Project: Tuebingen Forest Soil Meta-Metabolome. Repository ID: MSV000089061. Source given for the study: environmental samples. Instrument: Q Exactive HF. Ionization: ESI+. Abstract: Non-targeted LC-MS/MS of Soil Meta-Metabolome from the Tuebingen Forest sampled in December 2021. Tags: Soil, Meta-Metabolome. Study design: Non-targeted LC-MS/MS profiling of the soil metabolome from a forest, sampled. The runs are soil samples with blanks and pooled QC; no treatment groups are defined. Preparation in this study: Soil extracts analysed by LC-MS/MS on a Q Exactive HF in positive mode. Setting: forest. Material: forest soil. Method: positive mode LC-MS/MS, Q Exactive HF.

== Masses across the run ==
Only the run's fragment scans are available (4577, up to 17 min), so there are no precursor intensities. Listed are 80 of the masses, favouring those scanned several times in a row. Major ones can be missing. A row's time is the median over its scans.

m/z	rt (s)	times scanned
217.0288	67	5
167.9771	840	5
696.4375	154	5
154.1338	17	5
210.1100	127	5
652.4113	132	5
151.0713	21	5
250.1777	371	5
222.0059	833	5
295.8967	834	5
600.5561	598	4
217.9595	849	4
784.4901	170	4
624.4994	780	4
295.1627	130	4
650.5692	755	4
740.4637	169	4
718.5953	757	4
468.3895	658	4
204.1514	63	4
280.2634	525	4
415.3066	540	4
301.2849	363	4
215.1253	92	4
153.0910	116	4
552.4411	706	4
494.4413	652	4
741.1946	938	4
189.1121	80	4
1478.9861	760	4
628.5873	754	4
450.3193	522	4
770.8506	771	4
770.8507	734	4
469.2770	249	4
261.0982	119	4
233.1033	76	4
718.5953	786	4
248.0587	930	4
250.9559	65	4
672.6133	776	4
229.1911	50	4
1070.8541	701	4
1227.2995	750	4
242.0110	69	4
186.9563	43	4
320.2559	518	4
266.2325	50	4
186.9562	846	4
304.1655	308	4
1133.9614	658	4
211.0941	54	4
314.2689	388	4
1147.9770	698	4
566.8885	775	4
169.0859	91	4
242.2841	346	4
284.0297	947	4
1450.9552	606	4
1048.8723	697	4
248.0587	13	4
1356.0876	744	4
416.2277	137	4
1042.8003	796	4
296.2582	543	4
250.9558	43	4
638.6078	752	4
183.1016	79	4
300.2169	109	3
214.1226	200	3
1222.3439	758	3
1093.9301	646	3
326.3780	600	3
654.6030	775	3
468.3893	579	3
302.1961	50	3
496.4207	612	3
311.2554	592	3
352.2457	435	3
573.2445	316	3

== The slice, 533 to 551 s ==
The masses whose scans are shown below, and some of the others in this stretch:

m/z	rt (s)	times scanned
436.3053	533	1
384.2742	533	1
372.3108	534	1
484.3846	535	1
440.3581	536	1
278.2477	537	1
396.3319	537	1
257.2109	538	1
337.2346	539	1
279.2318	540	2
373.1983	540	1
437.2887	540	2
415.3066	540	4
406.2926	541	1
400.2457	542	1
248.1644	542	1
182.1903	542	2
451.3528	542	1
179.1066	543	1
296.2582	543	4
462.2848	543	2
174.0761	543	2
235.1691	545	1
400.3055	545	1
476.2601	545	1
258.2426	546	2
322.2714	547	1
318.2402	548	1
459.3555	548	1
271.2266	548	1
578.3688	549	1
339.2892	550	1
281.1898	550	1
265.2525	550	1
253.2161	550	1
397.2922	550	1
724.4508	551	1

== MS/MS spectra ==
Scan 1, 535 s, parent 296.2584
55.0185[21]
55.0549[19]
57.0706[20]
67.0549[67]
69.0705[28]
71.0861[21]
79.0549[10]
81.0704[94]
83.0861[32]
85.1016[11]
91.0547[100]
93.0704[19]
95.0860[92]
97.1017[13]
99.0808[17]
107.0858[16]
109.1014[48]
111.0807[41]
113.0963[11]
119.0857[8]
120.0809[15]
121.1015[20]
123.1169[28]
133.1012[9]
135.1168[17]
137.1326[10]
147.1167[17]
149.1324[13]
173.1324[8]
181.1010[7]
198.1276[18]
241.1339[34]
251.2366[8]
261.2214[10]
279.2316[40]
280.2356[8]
The ion is C18H34NO2+. Estimated probability 1.00.
Annotated peaks: 55.0185 C3H3O+; 55.0549 C4H7+; 57.0706 C4H9+; 67.0549 C5H7+; 69.0705 C5H9+; 71.0861 C5H11+; 79.0549 C6H7+; 81.0704 C6H9+; 83.0861 C6H11+; 85.1016 C6H13+; 91.0547 C7H7+; 93.0704 C7H9+; 95.0860 C7H11+; 97.1017 C7H13+; 99.0808 C6H11O+; 107.0858 C8H11+; 109.1014 C8H13+; 111.0807 C7H11O+; 113.0963 C7H13O+; 119.0857 C9H11+; 120.0809 C8H10N+; 121.1015 C9H13+; 123.1169 C9H15+; 133.1012 C10H13+; 135.1168 C10H15+; 137.1326 C10H17+; 147.1167 C11H15+; 149.1324 C11H17+; 261.2214 C18H29O+ loss of H2O + NH3

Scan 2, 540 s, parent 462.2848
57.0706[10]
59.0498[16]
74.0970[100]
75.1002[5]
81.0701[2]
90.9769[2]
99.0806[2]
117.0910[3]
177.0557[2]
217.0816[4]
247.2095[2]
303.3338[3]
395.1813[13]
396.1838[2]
By mass alone: 74.0970 C4H12N+. Ranked ion formulas (unconfirmed): C26H40NO6+ 0.37.

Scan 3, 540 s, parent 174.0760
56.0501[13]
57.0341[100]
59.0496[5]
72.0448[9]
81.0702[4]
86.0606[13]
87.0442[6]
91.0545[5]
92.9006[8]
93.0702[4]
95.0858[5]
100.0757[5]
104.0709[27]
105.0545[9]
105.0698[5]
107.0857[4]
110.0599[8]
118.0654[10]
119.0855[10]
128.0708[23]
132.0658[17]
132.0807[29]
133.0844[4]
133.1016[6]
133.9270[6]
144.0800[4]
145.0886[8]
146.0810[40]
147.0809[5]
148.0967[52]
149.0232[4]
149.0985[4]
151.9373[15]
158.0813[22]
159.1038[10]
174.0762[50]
The ion is C7H12NO4+. Estimated probability 0.98.
Annotated peaks: 56.0501 C3H6N+; 57.0341 C3H5O+; 59.0496 C3H7O+; 72.0448 C3H6NO+; 86.0606 C4H8NO+ loss of C3H4O3; 87.0442 C4H7O2+ loss of C3H5NO2; 100.0757 C5H10NO+ loss of C2H2O3; 104.0709 C4H10NO2+ loss of C3H2O2; 105.0545 C4H9O3+ loss of C3H3NO; 110.0599 C6H8NO+ loss of CH2O2 + H2O; 128.0708 C6H10NO2+ loss of CH2O2; 132.0658 C5H10NO3+ loss of C2H2O; 146.0810 C6H12NO3+ loss of CO; 174.0762 precursor

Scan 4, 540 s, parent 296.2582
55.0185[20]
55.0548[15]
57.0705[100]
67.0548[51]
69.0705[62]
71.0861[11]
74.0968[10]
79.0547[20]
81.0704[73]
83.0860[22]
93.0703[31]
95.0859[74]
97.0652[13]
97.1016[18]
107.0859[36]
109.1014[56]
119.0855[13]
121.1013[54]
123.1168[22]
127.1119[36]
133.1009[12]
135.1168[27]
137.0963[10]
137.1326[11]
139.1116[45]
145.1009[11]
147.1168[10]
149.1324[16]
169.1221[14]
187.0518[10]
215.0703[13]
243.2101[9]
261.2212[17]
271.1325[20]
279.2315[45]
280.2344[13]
The ion is C18H34NO2+. Estimated probability 0.99.
Annotated peaks: 55.0185 C3H3O+; 55.0548 C4H7+; 57.0705 C4H9+; 67.0548 C5H7+; 69.0705 C5H9+; 71.0861 C5H11+; 74.0968 C4H12N+; 79.0547 C6H7+; 81.0704 C6H9+; 83.0860 C6H11+; 93.0703 C7H9+; 95.0859 C7H11+; 97.0652 C6H9O+; 97.1016 C7H13+; 107.0859 C8H11+; 109.1014 C8H13+; 119.0855 C9H11+; 121.1013 C9H13+; 123.1168 C9H15+; 127.1119 C8H15O+; 133.1009 C10H13+; 135.1168 C10H15+; 137.0963 C9H13O+; 137.1326 C10H17+; 139.1116 C9H15O+; 145.1009 C11H13+; 147.1168 C11H15+; 149.1324 C11H17+; 169.1221 C10H17O2+

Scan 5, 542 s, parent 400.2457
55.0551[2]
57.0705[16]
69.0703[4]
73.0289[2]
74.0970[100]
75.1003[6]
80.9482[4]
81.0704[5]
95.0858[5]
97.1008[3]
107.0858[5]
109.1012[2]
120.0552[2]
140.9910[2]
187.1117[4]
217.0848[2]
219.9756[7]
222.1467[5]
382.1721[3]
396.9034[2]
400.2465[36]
The ion is C22H35NNaO4+. Another ion of the same compound would help confirm this. Estimated probability 0.98.
Annotated peaks: 57.0705 C4H9+; 74.0970 C4H12N+; 81.0704 C6H9+; 95.0858 C7H11+; 107.0858 C8H11+; 187.1117 C13H15O+; 222.1467 C11H21NNaO2+; 400.2465 precursor

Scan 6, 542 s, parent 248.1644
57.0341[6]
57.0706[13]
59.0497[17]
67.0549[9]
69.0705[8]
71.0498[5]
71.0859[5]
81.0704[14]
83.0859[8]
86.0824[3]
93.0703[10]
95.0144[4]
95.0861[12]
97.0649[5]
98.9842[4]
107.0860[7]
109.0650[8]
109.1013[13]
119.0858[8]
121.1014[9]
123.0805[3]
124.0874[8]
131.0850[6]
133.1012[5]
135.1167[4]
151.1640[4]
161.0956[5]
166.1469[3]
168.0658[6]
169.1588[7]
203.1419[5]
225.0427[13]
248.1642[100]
The ion is C15H22NO2+. Estimated probability 0.97.
Annotated peaks: 57.0341 C3H5O+; 57.0706 C4H9+; 59.0497 C3H7O+; 67.0549 C5H7+; 69.0705 C5H9+; 71.0498 C4H7O+; 71.0859 C5H11+; 81.0704 C6H9+; 83.0859 C6H11+; 93.0703 C7H9+; 95.0861 C7H11+; 97.0649 C6H9O+; 107.0860 C8H11+; 109.0650 C7H9O+; 109.1013 C8H13+; 119.0858 C9H11+; 121.1014 C9H13+; 123.0805 C8H11O+; 133.1012 C10H13+; 135.1167 C10H15+; 248.1642 precursor

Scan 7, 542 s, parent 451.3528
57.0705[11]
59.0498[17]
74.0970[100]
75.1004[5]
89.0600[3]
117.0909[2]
Tentative composition C26H47N2O4+. Estimated probability 0.68.
Annotated peaks: 57.0705 C4H9+; 59.0498 C3H7O+; 74.0970 C4H12N+

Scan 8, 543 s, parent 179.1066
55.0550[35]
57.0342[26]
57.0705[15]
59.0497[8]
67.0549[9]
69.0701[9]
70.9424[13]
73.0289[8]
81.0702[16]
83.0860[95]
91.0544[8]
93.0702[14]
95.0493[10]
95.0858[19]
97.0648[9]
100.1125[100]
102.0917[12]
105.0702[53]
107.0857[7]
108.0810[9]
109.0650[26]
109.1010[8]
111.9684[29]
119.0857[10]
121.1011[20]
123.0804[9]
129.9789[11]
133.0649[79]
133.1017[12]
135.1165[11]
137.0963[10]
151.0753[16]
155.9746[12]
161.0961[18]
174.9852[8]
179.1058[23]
The ion is C11H15O2+. May be an in-source fragment. Estimated probability 1.00.
Annotated peaks: 55.0550 C4H7+; 57.0342 C3H5O+; 57.0705 C4H9+; 59.0497 C3H7O+; 67.0549 C5H7+; 69.0701 C5H9+; 73.0289 C3H5O2+; 81.0702 C6H9+ loss of C5H6O2; 83.0860 C6H11+ loss of C5H4O2; 91.0544 C7H7+ loss of C4H8O2; 93.0702 C7H9+ loss of C4H6O2; 95.0493 C6H7O+ loss of C5H8O; 95.0858 C7H11+ loss of C4H4O2; 97.0648 C6H9O+ loss of C5H6O; 105.0702 C8H9+ loss of C3H6O2; 107.0857 C8H11+ loss of C3H4O2; 109.0650 C7H9O+ loss of C4H6O; 109.1010 C8H13+ loss of C3H2O2; 119.0857 C9H11+ loss of C2H4O2; 121.1011 C9H13+ loss of C2H2O2; 123.0804 C8H11O+ loss of C3H4O; 133.0649 C9H9O+ loss of C2H6O; 133.1017 C10H13+ loss of CH2O2; 135.1165 C10H15+ loss of CO2; 137.0963 C9H13O+ loss of C2H2O; 151.0753 C9H11O2+ loss of C2H4; 161.0961 C11H13O+ loss of H2O; 179.1058 precursor

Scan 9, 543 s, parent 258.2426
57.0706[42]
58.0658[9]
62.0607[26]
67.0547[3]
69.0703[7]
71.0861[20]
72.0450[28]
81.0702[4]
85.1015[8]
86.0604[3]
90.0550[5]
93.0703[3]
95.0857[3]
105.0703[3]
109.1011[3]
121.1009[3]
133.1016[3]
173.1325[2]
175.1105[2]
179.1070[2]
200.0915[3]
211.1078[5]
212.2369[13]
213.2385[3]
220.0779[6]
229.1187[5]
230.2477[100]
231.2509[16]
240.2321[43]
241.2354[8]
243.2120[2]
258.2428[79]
C15H32NO2+; most likely C15H31NO2 as [M+H]+. No structure assigned. Estimated probability 0.91. Class: Carboxylic acids and derivatives.
Structure candidates for C15H31NO2 [M+H]+, most likely first: CCCCCCCCCCCCN(C=O)CCO (in silico) (0.20); something else (0.80)
Annotated peaks: 57.0706 C4H9+; 58.0658 C3H8N+; 62.0607 C2H8NO+; 69.0703 C5H9+; 71.0861 C5H11+; 72.0450 C3H6NO+; 85.1015 C6H13+; 90.0550 C3H8NO2+; 230.2477 C14H32NO+ loss of CO; 240.2321 C15H30NO+ loss of H2O; 258.2428 precursor

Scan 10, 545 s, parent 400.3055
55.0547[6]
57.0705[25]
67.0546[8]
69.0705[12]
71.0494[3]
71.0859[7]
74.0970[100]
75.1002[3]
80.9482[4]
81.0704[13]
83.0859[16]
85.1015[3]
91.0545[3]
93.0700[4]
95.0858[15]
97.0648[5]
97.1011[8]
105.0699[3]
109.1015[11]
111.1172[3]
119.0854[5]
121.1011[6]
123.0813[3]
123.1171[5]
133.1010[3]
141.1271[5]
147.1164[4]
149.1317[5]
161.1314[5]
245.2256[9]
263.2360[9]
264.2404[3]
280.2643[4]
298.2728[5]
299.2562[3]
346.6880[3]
The ion is C22H42NO5+. Estimated probability 0.99.
Annotated peaks: 55.0547 C4H7+; 57.0705 C4H9+; 67.0546 C5H7+; 69.0705 C5H9+; 71.0859 C5H11+; 74.0970 C4H12N+; 81.0704 C6H9+; 83.0859 C6H11+; 95.0858 C7H11+; 97.0648 C6H9O+; 97.1011 C7H13+; 109.1015 C8H13+; 119.0854 C9H11+; 121.1011 C9H13+; 123.1171 C9H15+; 141.1271 C9H17O+; 147.1164 C11H15+; 280.2643 C18H34NO+

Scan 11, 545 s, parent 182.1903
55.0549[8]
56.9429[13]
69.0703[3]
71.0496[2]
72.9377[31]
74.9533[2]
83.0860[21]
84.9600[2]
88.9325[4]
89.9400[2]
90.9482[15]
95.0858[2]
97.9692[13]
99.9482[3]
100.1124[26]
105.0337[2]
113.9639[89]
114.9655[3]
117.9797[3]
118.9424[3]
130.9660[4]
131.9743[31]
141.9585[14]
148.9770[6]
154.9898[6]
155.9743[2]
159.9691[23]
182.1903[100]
Tentative composition C12H24N+. Much of the strong signal is not assigned to this ion.

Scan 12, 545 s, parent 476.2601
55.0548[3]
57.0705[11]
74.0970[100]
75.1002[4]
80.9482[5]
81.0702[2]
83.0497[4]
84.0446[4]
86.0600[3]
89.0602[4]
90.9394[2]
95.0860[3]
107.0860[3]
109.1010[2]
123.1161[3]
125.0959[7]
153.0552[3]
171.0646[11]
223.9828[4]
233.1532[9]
By mass alone: 74.0970 C4H12N+, 57.0705 C4H9+. Ranked ion formulas (unconfirmed): C21H38N3O9+ 0.10.

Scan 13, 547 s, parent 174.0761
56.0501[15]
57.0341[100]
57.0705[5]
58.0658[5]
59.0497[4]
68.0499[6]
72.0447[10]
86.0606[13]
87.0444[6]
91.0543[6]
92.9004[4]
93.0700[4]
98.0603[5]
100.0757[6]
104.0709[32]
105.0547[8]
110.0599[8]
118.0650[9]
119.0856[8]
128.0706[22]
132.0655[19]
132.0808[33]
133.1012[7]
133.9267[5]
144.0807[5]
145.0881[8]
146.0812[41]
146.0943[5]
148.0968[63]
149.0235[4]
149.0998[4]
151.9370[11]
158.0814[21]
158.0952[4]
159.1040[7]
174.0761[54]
The ion is C7H12NO4+. Estimated probability 0.98.
Annotated peaks: 56.0501 C3H6N+; 57.0341 C3H5O+; 57.0705 C4H9+; 58.0658 C3H8N+; 68.0499 C4H6N+; 72.0447 C3H6NO+; 86.0606 C4H8NO+ loss of C3H4O3; 87.0444 C4H7O2+ loss of C3H5NO2; 98.0603 C5H8NO+ loss of C2H4O3; 100.0757 C5H10NO+ loss of C2H2O3; 104.0709 C4H10NO2+ loss of C3H2O2; 105.0547 C4H9O3+ loss of C3H3NO; 110.0599 C6H8NO+ loss of CH2O2 + H2O; 128.0706 C6H10NO2+ loss of CH2O2; 132.0655 C5H10NO3+ loss of C2H2O; 146.0812 C6H12NO3+ loss of CO; 174.0761 precursor

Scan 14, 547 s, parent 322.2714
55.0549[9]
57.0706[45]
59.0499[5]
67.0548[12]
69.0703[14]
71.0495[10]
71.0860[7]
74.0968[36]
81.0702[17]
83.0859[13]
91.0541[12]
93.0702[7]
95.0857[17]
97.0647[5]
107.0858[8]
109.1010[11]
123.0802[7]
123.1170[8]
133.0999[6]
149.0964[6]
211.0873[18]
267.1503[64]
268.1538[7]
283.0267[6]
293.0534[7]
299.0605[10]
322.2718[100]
By mass alone: 107.0858 C8H11+, 97.0647 C6H9O+, 95.0857 C7H11+, 93.0702 C7H9+, 91.0541 C7H7+, 83.0859 C6H11+, 81.0702 C6H9+, 74.0968 C4H12N+, 71.0860 C5H11+, 71.0495 C4H7O+, 69.0703 C5H9+, 67.0548 C5H7+, 55.0549 C4H7+. Commonly read as 91.0541 (benzyl or tropylium), though other structures fit.

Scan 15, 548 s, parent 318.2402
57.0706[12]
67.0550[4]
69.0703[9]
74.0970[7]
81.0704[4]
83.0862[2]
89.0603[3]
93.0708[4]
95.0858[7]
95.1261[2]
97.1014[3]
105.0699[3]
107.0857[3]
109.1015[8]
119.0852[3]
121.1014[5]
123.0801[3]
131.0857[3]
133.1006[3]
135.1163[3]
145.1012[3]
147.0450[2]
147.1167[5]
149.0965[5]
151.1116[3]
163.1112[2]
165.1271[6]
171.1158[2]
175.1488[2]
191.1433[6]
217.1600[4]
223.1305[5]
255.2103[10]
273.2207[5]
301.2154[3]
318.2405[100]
Tentative composition C18H33NNaO2+. Another ion of the same compound would help confirm this. Estimated probability 0.83.
Annotated peaks: 57.0706 C4H9+; 67.0550 C5H7+; 69.0703 C5H9+; 74.0970 C4H12N+; 81.0704 C6H9+; 83.0862 C6H11+; 93.0708 C7H9+; 95.0858 C7H11+; 97.1014 C7H13+; 105.0699 C8H9+; 107.0857 C8H11+; 109.1015 C8H13+; 119.0852 C9H11+; 121.1014 C9H13+; 123.0801 C8H11O+; 131.0857 C10H11+; 133.1006 C10H13+; 135.1163 C10H15+; 145.1012 C11H13+; 147.1167 C11H15+; 149.0965 C10H13O+; 151.1116 C10H15O+; 165.1271 C11H17O+; 175.1488 C13H19+; 191.1433 C13H19O+; 217.1600 C15H21O+; 273.2207 C17H30NaO+ loss of CH3NO; 301.2154 C18H30NaO2+ loss of NH3; 318.2405 precursor

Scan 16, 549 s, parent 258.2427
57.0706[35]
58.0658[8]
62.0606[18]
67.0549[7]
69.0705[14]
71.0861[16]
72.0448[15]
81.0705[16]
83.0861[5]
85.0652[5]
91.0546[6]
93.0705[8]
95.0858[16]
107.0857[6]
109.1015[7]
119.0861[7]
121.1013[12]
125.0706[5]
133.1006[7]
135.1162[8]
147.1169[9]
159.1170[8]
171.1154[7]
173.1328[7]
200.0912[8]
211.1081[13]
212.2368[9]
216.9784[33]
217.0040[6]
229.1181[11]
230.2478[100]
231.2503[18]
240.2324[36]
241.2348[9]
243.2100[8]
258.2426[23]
The ion is C15H32NO2+. Estimated probability 0.98.
Annotated peaks: 57.0706 C4H9+; 58.0658 C3H8N+; 62.0606 C2H8NO+; 67.0549 C5H7+; 69.0705 C5H9+; 71.0861 C5H11+; 72.0448 C3H6NO+; 81.0705 C6H9+; 83.0861 C6H11+; 85.0652 C5H9O+; 91.0546 C7H7+; 93.0705 C7H9+; 95.0858 C7H11+; 107.0857 C8H11+; 109.1015 C8H13+; 119.0861 C9H11+; 121.1013 C9H13+; 230.2478 C14H32NO+ loss of CO; 240.2324 C15H30NO+ loss of H2O; 258.2426 precursor

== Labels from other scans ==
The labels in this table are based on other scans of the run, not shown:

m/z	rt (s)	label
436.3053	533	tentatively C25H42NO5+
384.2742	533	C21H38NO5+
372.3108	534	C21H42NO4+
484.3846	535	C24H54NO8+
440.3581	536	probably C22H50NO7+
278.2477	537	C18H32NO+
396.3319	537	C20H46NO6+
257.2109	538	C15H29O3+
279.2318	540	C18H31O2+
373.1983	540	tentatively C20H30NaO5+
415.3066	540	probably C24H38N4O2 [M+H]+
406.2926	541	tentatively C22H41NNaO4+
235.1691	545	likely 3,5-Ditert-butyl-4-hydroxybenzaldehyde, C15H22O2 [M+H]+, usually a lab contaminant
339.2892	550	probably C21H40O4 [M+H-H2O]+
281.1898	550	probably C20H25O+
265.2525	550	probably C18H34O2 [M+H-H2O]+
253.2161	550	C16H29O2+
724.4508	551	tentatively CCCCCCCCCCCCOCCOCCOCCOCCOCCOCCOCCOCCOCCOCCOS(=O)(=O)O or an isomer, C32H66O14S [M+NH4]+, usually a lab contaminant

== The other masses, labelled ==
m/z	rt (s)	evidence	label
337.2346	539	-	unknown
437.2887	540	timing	probably [M+Na]+ of the molecule that gives 415.3066 (C24H38N4O2)
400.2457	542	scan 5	probably C22H35NNaO4+
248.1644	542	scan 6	C15H22NO2+
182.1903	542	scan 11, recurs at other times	tentatively C12H24N+ (the spectrum may be mixed) (perhaps background, or a peak's tail)
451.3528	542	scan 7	tentatively C26H47N2O4+
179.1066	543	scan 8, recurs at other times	C11H15O2+ (perhaps background, or a peak's tail)
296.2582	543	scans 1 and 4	C18H34NO2+
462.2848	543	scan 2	unknown
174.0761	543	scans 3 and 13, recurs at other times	C7H12NO4+ (perhaps background, or a peak's tail)
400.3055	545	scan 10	C22H42NO5+
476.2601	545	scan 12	unknown
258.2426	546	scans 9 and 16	probably C15H31NO2 [M+H]+
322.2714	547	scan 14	unknown
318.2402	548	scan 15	tentatively C18H33NNaO2+
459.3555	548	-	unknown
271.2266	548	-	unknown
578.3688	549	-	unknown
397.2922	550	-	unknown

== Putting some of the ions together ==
- At 540 s, 2 masses probably come from one molecule, C24H38N4O2: 415.3066 [M+H]+ and 437.2887 [M+Na]+.